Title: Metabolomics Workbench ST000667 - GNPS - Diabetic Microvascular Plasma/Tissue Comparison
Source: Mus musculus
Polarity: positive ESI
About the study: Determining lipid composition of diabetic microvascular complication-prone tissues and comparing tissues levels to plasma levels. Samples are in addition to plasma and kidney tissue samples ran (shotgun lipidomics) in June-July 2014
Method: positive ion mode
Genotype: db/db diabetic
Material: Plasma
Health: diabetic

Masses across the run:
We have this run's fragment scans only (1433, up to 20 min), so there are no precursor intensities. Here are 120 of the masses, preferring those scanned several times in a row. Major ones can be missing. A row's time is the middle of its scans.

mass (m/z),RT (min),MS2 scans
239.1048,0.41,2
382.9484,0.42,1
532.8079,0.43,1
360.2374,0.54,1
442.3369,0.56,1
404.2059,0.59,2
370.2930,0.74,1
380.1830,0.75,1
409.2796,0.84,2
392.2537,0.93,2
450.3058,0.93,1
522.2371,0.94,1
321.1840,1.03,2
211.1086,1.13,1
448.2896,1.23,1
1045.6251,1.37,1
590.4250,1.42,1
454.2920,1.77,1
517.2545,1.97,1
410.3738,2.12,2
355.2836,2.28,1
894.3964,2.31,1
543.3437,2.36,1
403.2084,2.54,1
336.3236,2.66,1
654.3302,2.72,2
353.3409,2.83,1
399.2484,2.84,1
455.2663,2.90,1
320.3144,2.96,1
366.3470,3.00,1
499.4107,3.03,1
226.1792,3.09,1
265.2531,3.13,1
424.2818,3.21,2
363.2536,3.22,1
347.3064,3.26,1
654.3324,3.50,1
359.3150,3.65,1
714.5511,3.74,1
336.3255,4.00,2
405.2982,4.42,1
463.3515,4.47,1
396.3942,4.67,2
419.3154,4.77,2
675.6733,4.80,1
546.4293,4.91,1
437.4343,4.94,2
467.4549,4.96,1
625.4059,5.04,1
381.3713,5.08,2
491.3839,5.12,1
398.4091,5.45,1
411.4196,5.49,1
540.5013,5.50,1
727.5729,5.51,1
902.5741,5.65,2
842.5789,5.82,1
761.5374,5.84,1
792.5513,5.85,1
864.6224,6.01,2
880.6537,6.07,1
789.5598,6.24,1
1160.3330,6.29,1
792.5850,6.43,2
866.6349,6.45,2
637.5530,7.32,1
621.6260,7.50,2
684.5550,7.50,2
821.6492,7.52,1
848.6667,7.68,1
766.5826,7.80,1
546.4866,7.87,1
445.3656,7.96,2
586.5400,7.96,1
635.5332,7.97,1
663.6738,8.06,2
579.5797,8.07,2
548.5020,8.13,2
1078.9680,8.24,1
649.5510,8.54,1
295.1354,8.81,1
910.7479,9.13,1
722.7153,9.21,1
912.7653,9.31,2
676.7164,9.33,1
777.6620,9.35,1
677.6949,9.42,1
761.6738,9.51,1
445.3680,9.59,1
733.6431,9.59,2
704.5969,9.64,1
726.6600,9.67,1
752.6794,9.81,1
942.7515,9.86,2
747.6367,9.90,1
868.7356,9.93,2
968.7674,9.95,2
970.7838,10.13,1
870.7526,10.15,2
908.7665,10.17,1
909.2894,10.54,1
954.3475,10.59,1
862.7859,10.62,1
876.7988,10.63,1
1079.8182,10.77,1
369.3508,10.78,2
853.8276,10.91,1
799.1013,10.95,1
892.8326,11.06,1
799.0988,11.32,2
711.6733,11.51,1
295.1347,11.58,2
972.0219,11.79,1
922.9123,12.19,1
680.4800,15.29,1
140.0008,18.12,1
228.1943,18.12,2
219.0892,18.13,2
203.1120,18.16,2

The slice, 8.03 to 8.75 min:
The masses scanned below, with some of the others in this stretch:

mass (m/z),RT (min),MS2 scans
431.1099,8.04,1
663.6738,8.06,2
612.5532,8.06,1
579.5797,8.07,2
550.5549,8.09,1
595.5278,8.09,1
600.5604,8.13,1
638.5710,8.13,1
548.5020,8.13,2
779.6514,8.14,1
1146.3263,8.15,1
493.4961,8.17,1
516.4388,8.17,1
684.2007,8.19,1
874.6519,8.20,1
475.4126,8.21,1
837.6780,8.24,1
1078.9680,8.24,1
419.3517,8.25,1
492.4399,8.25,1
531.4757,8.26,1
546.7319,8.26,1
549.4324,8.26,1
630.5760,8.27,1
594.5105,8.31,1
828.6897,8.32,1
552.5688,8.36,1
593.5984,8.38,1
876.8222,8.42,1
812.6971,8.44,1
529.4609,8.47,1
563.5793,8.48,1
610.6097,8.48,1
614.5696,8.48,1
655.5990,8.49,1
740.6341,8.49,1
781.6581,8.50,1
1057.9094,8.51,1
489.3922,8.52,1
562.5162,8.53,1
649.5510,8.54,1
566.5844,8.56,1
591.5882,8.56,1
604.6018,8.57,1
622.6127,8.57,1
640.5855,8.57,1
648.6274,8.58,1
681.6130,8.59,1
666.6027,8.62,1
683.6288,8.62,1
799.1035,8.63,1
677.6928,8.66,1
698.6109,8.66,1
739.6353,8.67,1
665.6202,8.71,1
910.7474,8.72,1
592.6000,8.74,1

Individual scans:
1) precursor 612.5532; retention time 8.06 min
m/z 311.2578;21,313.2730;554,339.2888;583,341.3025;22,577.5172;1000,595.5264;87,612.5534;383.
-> Fragments are those of a diacylglycerol. Mass fits DG 16:0_18:1, C37H70O5, as [M+NH4]+.
Peak assignments: m/z 612.5534 C37H74NO5+ precursor; m/z 595.5264 C37H71O5+ loss of NH3; m/z 577.5172 C37H69O4+ loss of H2O + NH3; m/z 339.2888 C21H39O3+; m/z 313.2730 C19H37O3+

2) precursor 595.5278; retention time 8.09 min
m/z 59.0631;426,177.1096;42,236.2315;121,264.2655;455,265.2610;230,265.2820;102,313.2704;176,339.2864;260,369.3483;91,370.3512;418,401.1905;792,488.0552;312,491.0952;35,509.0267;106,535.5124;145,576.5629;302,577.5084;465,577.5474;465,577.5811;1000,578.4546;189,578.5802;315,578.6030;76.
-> Comes out with scan 1, and the two masses fit one molecule, C37H70O5, as [M+NH4]+ there and [M+H]+ here. So this ion is probably C37H71O5+.

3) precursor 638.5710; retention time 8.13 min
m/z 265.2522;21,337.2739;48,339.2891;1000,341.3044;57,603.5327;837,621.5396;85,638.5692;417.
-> Fragments are those of a diacylglycerol. Mass fits DG 18:1_18:1, C39H72O5, as [M+NH4]+.
Peak assignments: m/z 638.5692 C39H76NO5+ precursor; m/z 603.5327 C39H71O4+ loss of H2O + NH3; m/z 341.3044 C21H41O3+; m/z 339.2891 C21H39O3+; m/z 337.2739 C21H37O3+

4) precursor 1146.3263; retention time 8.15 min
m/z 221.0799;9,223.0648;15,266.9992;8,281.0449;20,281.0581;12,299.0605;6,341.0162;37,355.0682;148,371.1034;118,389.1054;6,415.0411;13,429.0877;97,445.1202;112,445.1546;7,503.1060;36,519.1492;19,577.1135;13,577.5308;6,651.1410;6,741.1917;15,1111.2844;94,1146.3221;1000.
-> Likely siloxane background ion. (p = 0.95)

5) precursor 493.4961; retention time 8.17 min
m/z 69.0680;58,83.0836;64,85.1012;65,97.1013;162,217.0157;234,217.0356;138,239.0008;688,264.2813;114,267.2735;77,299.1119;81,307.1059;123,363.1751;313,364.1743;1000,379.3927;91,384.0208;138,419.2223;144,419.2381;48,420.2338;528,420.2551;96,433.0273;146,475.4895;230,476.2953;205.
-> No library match. No confident formula. By mass alone: 97.1013 C7H13+, 85.1012 C6H13+.

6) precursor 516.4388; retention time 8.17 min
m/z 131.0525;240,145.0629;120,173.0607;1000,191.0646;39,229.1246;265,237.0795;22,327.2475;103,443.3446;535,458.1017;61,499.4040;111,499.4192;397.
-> Ion formula C33H58NO3+; adduct and structure open. This ion alone may not settle the call.

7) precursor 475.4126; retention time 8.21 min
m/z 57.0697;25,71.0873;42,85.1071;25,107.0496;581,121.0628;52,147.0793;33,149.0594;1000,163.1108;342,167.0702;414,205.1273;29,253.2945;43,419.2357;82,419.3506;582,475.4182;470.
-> [M+H]+ of C31H54O3; a weak lead is octadecyl 3-(3-tert-butyl-4-hydroxyphenyl)propanoate, CCCCCCCCCCCCCCCCCCOC(=O)CCc1ccc(O)c(C(C)(C)C)c1 or something close to it. (p = 0.58). Likely class: Fatty Acyls.
Peak assignments: m/z 475.4182 C31H55O3+ precursor; m/z 419.3506 C27H47O3+ loss of C4H8; m/z 167.0702 C9H11O3+; m/z 163.1108 C11H15O+; m/z 149.0594 C9H9O2+; m/z 107.0496 C7H7O+

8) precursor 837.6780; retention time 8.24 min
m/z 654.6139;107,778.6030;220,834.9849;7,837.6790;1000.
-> Ion formula C47H95N2NaO6P+; adduct and structure open. A better scan would help confirm this.

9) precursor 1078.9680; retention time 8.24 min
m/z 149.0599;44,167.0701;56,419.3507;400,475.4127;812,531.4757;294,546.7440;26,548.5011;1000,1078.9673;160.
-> Best ion formula, uncertain: C70H128NO6+. This ion alone may not settle the call.

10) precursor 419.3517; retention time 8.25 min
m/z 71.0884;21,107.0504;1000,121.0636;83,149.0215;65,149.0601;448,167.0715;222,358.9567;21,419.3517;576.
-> Ion formula C27H47O3+; adduct and structure open. Possibly formed in the source.

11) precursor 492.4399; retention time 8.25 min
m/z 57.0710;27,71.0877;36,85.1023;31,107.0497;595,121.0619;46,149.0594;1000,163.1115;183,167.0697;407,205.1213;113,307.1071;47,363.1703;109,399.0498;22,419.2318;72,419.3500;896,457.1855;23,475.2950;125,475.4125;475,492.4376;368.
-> Comes out with scan 7, and together they fit one molecule, C31H54O3, as [M+H]+ there and [M+NH4]+ here. [M+NH4]+ of C31H54O3; a weak lead is octadecyl 3-(3-tert-butyl-4-hydroxyphenyl)propanoate, CCCCCCCCCCCCCCCCCCOC(=O)CCc1ccc(O)c(C(C)(C)C)c1 or something close to it. (p = 0.52). Likely class: Fatty Acyls.
Ranked candidates for C31H54O3 [M+NH4]+: 47% octadecyl 3-(3-tert-butyl-4-hydroxyphenyl)propanoate, CCCCCCCCCCCCCCCCCCOC(=O)CCc1ccc(O)c(C(C)(C)C)c1; 10% tetradecyl 3-(3,5-ditert-butyl-4-hydroxyphenyl)propanoate, CCCCCCCCCCCCCCOC(=O)CCc1cc(C(C)(C)C)c(O)c(C(C)(C)C)c1; 7% octadecan-2-yl 3-(3-tert-butyl-4-hydroxyphenyl)propanoate, CCCCCCCCCCCCCCCCC(C)OC(=O)CCc1ccc(O)c(C(C)(C)C)c1; 5% octadecyl 3-(2-tert-butyl-4-hydroxyphenyl)propanoate, CCCCCCCCCCCCCCCCCCOC(=O)CCc1ccc(O)cc1C(C)(C)C; 31% other
Peak assignments: m/z 492.4376 C31H58NO3+ precursor; m/z 475.4125 C31H55O3+ loss of NH3; m/z 419.3500 C27H47O3+ loss of C4H11N; m/z 205.1213 C13H17O2+; m/z 167.0697 C9H11O3+; m/z 163.1115 C11H15O+; m/z 149.0594 C9H9O2+; m/z 107.0497 C7H7O+

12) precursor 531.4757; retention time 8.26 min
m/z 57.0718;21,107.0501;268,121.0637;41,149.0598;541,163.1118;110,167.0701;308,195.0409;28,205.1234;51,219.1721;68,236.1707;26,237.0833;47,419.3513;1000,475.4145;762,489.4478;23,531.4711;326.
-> [M+H]+ of C35H62O3; probably Irganox 1076, CCCCCCCCCCCCCCCCCCOC(=O)CCc1cc(C(C)(C)C)c(O)c(C(C)(C)C)c1 or a near isomer. (p = 0.77). Likely class: Fatty Acyls.
Peak assignments: m/z 531.4711 C35H63O3+ precursor; m/z 475.4145 C31H55O3+ loss of C4H8; m/z 419.3513 C27H47O3+; m/z 205.1234 C13H17O2+; m/z 167.0701 C9H11O3+; m/z 163.1118 C11H15O+; m/z 149.0598 C9H9O2+; m/z 107.0501 C7H7O+

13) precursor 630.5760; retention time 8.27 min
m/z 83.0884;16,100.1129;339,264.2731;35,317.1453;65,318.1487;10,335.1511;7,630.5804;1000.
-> A weak lead: Cer 39:1;O2, C39H77NO3, [M+Na]+. This ion alone may not settle the call. (p = 0.58).
Peak assignments: m/z 630.5804 C39H77NNaO3+ precursor; m/z 100.1129 C6H14N+

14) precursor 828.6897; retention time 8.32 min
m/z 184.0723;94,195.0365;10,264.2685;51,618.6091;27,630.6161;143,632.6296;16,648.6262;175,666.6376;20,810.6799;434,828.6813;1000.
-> Formula only (level 4): C48H93NO9, [M+H]+.
Peak assignments: m/z 810.6799 C48H92NO8+ loss of H2O; m/z 666.6376 C42H84NO4+; m/z 648.6262 C42H82NO3+; m/z 630.6161 C42H80NO2+; m/z 264.2685 C18H34N+

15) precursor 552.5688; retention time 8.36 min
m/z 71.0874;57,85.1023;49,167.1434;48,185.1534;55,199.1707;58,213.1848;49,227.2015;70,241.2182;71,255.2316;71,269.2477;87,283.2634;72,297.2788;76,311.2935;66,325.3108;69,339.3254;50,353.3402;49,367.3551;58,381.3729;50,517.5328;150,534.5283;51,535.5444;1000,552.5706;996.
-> Best ion formula, uncertain: C36H74NO2+. (p = 0.64).
Peak assignments: m/z 552.5706 C36H74NO2+ precursor; m/z 535.5444 C36H71O2+ loss of NH3; m/z 517.5328 C36H69O+ loss of H2O + NH3; m/z 381.3729 C25H49O2+; m/z 367.3551 C24H47O2+; m/z 353.3402 C23H45O2+; m/z 339.3254 C22H43O2+; m/z 325.3108 C21H41O2+; m/z 311.2935 C20H39O2+; m/z 297.2788 C19H37O2+; m/z 283.2634 C18H35O2+; m/z 269.2477 C17H33O2+; m/z 255.2316 C16H31O2+; m/z 227.2015 C14H27O2+; m/z 213.1848 C13H25O2+; m/z 185.1534 C11H21O2+; m/z 167.1434 C11H19O+

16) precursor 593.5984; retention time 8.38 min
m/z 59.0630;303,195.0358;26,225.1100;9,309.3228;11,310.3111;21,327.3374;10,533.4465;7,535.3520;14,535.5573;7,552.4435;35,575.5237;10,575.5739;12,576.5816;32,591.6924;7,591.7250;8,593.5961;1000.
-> Best ion formula, uncertain: C38H77N2O2+. A better scan would help confirm this.

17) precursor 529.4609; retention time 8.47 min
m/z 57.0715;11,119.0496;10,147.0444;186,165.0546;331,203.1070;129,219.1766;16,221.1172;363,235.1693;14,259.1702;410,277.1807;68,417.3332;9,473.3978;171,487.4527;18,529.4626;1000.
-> [M+H]+ of C35H60O3; a weak lead is CCCCCCCCCCCCCCCCCCOC(=O)C=Cc1cc(C(C)(C)C)c(O)c(C(C)(C)C)c1 or something close to it. (p = 0.67).
Peak assignments: m/z 529.4626 C35H61O3+ precursor; m/z 487.4527 C33H59O2+ loss of C2H2O; m/z 473.3978 C31H53O3+ loss of C4H8; m/z 277.1807 C17H25O3+; m/z 259.1702 C17H23O2+; m/z 221.1172 C13H17O3+; m/z 203.1070 C13H15O2+; m/z 165.0546 C9H9O3+; m/z 147.0444 C9H7O2+

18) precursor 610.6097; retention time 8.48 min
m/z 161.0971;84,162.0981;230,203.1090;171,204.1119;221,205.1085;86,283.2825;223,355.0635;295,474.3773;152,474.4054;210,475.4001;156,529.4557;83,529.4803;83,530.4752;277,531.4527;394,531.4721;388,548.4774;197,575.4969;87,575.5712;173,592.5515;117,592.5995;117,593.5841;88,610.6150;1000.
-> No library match. No confident formula. Mass differences fit NH3 to 593.5841, H2O to 592.5995.

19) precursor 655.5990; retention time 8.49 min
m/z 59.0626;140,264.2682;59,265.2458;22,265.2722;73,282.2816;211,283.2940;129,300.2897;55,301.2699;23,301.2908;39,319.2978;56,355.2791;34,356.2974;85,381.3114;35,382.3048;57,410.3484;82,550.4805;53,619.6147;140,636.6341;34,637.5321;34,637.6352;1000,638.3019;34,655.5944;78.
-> Ion formula C42H80NaO3+; adduct and structure open. This ion alone may not settle the call.

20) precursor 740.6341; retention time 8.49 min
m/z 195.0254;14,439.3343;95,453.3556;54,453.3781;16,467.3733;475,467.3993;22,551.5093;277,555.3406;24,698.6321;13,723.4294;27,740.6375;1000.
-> Best ion formula, uncertain: C44H86NO7+.
Peak assignments: m/z 740.6375 C44H86NO7+ precursor; m/z 467.3733 C28H51O5+; m/z 453.3556 C27H49O5+

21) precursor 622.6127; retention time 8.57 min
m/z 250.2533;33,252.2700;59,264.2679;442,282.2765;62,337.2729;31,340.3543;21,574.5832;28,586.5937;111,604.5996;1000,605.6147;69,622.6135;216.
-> Likely formula C40H79NO3 ([M+H]+, ion C40H80NO3+). (p = 1.00). Likely class: Sphingolipids.
Peak assignments: m/z 622.6135 C40H80NO3+ precursor; m/z 604.5996 C40H78NO2+ loss of H2O; m/z 586.5937 C40H76NO+ loss of 2 H2O; m/z 264.2679 C18H34N+; m/z 252.2700 C17H34N+

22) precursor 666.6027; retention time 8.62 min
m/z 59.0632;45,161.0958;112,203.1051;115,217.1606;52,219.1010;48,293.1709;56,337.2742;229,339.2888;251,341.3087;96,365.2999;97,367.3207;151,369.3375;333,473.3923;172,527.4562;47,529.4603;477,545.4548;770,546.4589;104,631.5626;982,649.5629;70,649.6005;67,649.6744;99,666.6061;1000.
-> [M+NH4]+ of DG 38:2, C41H76O5 (rule-based lipid annotation).
Peak assignments: m/z 666.6061 C41H80NO5+ precursor; m/z 631.5626 C41H75O4+ loss of H2O + NH3; m/z 369.3375 C23H45O3+; m/z 367.3207 C23H43O3+; m/z 339.2888 C21H39O3+; m/z 337.2742 C21H37O3+; m/z 219.1010 C13H15O3+; m/z 161.0958 C11H13O+

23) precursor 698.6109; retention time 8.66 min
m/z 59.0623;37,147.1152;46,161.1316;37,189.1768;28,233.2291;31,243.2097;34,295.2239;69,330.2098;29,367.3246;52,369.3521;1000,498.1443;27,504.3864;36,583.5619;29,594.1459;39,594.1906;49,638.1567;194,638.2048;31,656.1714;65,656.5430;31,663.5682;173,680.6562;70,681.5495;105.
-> Best ion formula, uncertain: C45H80NO4+. A better scan would help confirm this. (p = 0.72).
Peak assignments: m/z 663.5682 C45H75O3+ loss of H2O + NH3; m/z 369.3521 C27H45+

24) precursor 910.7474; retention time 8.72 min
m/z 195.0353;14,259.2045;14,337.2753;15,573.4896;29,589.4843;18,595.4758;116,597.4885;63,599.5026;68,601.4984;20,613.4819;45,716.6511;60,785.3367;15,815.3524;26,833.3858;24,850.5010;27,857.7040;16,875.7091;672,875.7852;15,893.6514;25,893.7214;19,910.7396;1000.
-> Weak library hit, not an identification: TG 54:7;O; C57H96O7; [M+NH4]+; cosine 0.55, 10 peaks. No confident formula. Mass differences fit H2O + NH3 to 875.7091.

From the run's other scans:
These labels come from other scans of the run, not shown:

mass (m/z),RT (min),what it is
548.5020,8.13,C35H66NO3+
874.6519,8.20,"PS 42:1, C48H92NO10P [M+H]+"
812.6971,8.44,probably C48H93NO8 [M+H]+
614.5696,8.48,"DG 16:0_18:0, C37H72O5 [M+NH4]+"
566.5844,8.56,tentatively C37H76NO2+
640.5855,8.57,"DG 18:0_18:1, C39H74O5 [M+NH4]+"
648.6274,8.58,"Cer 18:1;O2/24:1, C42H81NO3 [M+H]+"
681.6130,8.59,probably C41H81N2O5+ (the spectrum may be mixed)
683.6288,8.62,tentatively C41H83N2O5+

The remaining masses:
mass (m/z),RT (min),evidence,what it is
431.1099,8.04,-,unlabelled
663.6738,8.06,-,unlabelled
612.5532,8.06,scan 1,"DG 16:0_18:1, C37H70O5 [M+NH4]+"
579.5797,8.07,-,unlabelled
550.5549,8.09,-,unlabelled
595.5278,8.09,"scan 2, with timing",probably [M+H]+ of the molecule that gives 612.5532 (DG 16:0_18:1)
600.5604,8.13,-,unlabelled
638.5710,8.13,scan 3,"DG 18:1_18:1, C39H72O5 [M+NH4]+"
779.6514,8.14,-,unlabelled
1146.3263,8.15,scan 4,probably a siloxane background ion
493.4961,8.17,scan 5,unlabelled
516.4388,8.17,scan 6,probably C33H58NO3+
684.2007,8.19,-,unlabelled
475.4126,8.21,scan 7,"tentatively octadecyl 3-(3-tert-butyl-4-hydroxyphenyl)propanoate or an isomer, C31H54O3 [M+H]+, usually a lab contaminant"
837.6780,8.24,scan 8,probably C47H95N2NaO6P+
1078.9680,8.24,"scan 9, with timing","probably [2M+NH4]+ of the molecule that gives 531.4757 (likely Irganox 1076 or an isomer), usually a lab contaminant"
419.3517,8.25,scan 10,probably C27H47O3+
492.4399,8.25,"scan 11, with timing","probably [M+NH4]+ of the molecule that gives 475.4126 (C31H54O3), usually a lab contaminant"
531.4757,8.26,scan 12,"likely Irganox 1076 or an isomer, C35H62O3 [M+H]+, usually a lab contaminant"
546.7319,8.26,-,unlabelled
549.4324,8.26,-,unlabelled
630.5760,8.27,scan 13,"tentatively Cer 39:1;O2, C39H77NO3 [M+Na]+"
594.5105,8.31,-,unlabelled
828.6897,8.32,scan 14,probably C48H93NO9 [M+H]+
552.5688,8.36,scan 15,tentatively C36H74NO2+
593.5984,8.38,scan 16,tentatively C38H77N2O2+
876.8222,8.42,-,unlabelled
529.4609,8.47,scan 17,"tentatively CCCCCCCCCCCCCCCCCCOC(=O)C=Cc1cc(C(C)(C)C)c(O)c(C(C)(C)C)c1 or an isomer, C35H60O3 [M+H]+, usually a lab contaminant"
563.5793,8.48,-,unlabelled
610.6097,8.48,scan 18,unlabelled
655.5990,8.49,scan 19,probably C42H80NaO3+
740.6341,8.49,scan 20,tentatively C44H86NO7+
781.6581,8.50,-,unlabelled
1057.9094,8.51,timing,"probably [2M+H]+ of the molecule that gives 529.4609 (C35H60O3), usually a lab contaminant"
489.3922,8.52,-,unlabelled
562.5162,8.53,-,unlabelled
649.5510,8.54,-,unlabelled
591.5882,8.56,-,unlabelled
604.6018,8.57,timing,probably [M+H-H2O]+ of the molecule that gives 622.6127 (C40H79NO3)
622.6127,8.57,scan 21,probably C40H79NO3 [M+H]+
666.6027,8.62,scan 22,"DG 38:2, C41H76O5 [M+NH4]+"
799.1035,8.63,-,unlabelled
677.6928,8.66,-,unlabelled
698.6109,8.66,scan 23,tentatively C45H80NO4+
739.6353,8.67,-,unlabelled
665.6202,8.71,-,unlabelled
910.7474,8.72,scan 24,unlabelled
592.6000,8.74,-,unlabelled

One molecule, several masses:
- At 8.06 min, 2 masses probably come from one molecule, DG 16:0_18:1 (C37H70O5): 612.5532 [M+NH4]+ and 595.5278 [M+H]+.
- At 8.21 min, 2 masses probably come from one molecule, tentatively octadecyl 3-(3-tert-butyl-4-hydroxyphenyl)propanoate or an isomer (C31H54O3), usually a lab contaminant: 475.4126 [M+H]+ and 492.4399 [M+NH4]+.
- At 8.26 min, 2 masses probably come from one molecule, likely Irganox 1076 or an isomer (C35H62O3), usually a lab contaminant: 531.4757 [M+H]+ and 1078.9680 [2M+NH4]+.
- At 8.47 min, 2 masses probably come from one molecule, tentatively CCCCCCCCCCCCCCCCCCOC(=O)C=Cc1cc(C(C)(C)C)c(O)c(C(C)(C)C)c1 or an isomer (C35H60O3), usually a lab contaminant: 529.4609 [M+H]+ and 1057.9094 [2M+H]+.
- At 8.57 min, 2 masses probably come from one molecule, C40H79NO3: 622.6127 [M+H]+ and 604.6018 [M+H-H2O]+.